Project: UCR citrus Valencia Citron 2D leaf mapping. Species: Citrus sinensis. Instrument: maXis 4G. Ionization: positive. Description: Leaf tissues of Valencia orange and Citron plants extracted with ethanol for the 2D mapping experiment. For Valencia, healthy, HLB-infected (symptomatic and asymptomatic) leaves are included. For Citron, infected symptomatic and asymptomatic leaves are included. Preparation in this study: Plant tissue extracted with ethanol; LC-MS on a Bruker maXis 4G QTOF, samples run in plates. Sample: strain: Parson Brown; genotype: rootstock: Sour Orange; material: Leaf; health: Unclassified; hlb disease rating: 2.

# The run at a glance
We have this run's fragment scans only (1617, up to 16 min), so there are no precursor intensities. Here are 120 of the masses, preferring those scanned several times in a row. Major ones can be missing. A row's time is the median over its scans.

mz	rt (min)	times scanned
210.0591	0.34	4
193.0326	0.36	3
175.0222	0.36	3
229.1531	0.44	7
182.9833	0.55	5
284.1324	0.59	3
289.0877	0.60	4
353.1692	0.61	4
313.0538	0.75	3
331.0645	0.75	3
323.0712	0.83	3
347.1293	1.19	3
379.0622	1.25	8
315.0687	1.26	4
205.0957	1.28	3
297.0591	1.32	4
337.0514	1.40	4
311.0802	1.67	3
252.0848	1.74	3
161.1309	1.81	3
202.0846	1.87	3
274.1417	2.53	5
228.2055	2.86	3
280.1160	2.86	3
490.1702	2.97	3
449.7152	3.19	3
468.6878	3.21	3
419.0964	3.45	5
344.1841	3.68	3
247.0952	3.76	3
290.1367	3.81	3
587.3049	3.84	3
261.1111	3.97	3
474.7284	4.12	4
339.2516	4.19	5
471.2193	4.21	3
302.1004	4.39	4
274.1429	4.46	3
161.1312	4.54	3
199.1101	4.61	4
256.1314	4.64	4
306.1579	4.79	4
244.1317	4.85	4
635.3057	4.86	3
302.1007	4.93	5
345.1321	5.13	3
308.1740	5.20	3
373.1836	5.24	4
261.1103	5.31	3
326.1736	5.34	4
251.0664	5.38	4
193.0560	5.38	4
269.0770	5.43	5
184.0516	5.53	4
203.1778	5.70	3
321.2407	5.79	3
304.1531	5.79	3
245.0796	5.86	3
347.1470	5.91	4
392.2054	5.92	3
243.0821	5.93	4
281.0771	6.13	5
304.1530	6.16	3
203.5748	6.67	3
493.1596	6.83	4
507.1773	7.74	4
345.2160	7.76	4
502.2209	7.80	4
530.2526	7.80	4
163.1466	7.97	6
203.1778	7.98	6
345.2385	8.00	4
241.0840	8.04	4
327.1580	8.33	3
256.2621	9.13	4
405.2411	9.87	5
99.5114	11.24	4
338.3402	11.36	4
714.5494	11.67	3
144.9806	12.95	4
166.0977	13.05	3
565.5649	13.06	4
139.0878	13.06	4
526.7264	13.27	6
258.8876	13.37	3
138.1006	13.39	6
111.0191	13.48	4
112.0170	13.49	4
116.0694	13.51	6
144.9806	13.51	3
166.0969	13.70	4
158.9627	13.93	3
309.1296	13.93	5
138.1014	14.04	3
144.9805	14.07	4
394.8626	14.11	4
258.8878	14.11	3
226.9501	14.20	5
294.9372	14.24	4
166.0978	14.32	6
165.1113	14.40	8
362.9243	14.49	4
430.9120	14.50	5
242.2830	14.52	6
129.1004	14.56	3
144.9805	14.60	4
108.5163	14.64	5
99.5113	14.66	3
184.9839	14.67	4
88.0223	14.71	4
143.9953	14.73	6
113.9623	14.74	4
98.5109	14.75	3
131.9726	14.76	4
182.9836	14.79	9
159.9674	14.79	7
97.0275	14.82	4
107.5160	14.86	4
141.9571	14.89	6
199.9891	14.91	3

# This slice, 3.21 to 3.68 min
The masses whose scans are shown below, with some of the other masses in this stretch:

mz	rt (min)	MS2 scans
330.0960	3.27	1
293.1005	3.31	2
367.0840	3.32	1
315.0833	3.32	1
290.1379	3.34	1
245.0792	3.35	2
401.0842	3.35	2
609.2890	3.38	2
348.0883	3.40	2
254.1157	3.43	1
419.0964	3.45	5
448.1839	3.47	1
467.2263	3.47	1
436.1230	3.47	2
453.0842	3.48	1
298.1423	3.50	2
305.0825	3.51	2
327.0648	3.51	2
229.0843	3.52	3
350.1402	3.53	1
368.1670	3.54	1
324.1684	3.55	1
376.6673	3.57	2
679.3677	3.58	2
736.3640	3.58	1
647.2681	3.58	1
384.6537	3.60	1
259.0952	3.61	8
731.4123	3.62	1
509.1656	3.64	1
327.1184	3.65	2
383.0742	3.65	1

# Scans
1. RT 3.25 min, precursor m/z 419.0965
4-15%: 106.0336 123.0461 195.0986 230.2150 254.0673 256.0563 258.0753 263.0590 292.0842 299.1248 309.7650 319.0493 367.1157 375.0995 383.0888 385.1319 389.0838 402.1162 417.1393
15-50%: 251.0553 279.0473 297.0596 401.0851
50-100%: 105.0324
Ion formula probably C20H19O10+. A better scan would help confirm this. (p = 0.79).
Assigned peaks: 105.0324: C7H5O+; 251.0553: C12H11O6+ loss of C8H8O4; 279.0473: C13H11O7+ loss of C7H8O3; 297.0596: C13H13O8+ loss of C7H6O2; 389.0838: C19H17O9+ loss of CH2O; 401.0851: C20H17O9+ loss of H2O

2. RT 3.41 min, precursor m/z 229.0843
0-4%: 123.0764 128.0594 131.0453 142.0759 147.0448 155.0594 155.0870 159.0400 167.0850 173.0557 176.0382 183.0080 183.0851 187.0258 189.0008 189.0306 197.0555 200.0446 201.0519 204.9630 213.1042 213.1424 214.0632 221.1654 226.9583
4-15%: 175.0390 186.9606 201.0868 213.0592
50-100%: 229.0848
The ion is C14H13O3+. A better scan would help confirm this.

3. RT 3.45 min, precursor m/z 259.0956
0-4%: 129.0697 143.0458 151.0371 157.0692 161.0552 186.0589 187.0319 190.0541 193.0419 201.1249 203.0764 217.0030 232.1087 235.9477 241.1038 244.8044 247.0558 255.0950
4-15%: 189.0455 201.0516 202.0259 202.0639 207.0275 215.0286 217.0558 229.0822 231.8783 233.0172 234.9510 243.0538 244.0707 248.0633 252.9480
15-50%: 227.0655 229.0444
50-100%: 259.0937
The ion is C15H15O4+. A better scan would help confirm this.

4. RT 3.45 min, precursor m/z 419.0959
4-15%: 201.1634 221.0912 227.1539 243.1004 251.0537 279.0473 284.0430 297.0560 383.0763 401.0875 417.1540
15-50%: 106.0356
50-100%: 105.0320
The ion is C20H19O10+. (p = 0.99).
Assigned peaks: 105.0320: C7H5O+; 243.1004: C15H15O3+ loss of C5H4O7; 251.0537: C12H11O6+ loss of C8H8O4; 279.0473: C13H11O7+ loss of C7H8O3; 383.0763: C20H15O8+ loss of 2 H2O; 401.0875: C20H17O9+ loss of H2O

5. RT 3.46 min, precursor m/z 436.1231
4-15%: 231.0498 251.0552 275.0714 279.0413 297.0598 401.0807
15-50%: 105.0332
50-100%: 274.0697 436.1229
The ion is C20H22NO10+. A better scan would help confirm this. (p = 0.95).
Assigned peaks: 105.0332: C7H5O+; 231.0498: C9H11O7+; 251.0552: C12H11O6+ loss of C8H11NO4; 274.0697: C14H12NO5+ loss of C6H10O5; 297.0598: C13H13O8+ loss of C7H9NO2; 436.1229: C20H22NO10+ (precursor)

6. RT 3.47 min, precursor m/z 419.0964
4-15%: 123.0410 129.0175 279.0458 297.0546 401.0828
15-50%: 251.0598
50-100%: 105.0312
Ion formula probably C20H19O10+. A better scan would help confirm this. Much of the strong signal is not assigned to this ion.

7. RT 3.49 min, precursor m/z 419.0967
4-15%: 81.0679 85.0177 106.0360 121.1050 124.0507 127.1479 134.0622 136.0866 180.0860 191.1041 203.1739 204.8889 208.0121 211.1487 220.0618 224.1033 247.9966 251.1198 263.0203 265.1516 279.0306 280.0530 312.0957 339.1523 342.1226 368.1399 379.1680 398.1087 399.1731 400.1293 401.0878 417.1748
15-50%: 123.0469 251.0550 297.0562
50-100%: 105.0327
Ion formula probably C20H19O10+. A better scan would help confirm this. (p = 0.79).
Assigned peaks: 105.0327: C7H5O+; 251.0550: C12H11O6+ loss of C8H8O4; 263.0203: C12H7O7+ loss of C8H12O3; 401.0878: C20H17O9+ loss of H2O

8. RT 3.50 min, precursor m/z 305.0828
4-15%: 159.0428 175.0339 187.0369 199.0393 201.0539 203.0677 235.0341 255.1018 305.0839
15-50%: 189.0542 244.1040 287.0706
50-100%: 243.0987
Neutral losses: H2O to 287.0706. Ranked ion formulas (unconfirmed): C10H18N4O3PS+ 0.20. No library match.

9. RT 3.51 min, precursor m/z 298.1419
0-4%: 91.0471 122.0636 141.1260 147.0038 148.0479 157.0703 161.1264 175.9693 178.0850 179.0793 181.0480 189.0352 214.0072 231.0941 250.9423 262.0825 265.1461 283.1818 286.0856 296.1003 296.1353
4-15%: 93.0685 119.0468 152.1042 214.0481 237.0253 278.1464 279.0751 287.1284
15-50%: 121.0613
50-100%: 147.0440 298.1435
The ion is C18H20NO3+. A better scan would help confirm this. (p = 0.93).
Assigned peaks: 93.0685: C7H9+; 147.0440: C9H7O2+ loss of C9H13NO; 178.0850: C10H12NO2+ loss of C8H8O; 214.0481: C12H8NO3+ loss of C6H12; 298.1435: C18H20NO3+ (precursor)

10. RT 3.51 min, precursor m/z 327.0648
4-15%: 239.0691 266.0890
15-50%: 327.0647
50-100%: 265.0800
Ranked ion formulas (unconfirmed): C13H15N2O6S+ 0.34. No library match.

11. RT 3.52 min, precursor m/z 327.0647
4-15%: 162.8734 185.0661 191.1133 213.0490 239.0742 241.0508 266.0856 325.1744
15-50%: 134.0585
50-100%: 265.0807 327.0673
Ranked ion formulas (unconfirmed): C13H15N2O6S+ 0.35. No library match.

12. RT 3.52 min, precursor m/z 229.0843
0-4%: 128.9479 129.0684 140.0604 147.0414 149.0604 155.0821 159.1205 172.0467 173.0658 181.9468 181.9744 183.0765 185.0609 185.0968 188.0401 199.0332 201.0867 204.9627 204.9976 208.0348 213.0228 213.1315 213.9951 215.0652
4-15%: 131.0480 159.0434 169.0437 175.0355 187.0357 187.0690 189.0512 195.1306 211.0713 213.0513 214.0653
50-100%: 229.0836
The ion is C14H13O3+. A better scan would help confirm this.

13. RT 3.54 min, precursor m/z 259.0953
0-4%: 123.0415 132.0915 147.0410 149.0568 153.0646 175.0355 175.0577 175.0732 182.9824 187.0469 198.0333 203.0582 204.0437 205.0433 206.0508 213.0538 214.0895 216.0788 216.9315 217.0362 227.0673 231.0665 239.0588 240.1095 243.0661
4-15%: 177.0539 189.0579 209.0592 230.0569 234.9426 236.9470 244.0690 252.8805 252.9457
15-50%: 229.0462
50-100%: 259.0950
The ion is C15H15O4+. A better scan would help confirm this.

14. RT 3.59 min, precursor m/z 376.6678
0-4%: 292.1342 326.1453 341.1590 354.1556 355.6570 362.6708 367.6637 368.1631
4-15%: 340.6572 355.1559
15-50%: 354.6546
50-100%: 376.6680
Reads as inorganic or metal-containing ion. A better scan would help confirm this. (p = 0.78)

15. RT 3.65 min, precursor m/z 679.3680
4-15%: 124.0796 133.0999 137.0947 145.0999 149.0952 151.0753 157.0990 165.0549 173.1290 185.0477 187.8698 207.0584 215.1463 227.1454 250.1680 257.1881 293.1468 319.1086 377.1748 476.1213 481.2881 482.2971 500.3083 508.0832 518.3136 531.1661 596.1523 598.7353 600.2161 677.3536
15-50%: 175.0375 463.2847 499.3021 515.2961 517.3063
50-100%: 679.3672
Ion formula probably C36H55O12+.

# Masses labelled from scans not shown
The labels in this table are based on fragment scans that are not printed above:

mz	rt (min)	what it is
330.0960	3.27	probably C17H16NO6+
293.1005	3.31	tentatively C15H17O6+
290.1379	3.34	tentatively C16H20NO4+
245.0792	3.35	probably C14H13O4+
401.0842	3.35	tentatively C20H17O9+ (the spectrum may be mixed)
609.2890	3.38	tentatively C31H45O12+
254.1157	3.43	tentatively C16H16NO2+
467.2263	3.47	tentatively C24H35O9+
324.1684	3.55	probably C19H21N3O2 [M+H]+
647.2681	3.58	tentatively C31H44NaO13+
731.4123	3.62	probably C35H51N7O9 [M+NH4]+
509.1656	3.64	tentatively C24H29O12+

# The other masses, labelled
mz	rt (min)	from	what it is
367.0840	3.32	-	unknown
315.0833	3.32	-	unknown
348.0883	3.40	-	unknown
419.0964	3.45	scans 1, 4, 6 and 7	tentatively C20H19O10+
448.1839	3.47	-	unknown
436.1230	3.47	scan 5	probably C20H22NO10+
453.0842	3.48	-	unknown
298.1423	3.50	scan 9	probably C18H20NO3+
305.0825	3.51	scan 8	unknown
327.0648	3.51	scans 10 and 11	unknown
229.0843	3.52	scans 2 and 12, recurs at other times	probably C14H13O3+ (perhaps background, or a peak's tail)
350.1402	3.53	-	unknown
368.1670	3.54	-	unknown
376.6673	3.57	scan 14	probably an inorganic or metal-containing ion
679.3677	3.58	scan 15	tentatively C36H55O12+
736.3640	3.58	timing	probably [M+Na]+ of the molecule that gives 731.4123 (C35H51N7O9)
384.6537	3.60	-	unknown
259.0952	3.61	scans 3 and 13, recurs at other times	probably C15H15O4+ (perhaps background, or a peak's tail)
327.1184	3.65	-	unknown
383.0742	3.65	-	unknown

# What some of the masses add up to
- At 3.62 min, 2 masses probably come from one molecule, C35H51N7O9: 731.4123 [M+NH4]+ and 736.3640 [M+Na]+.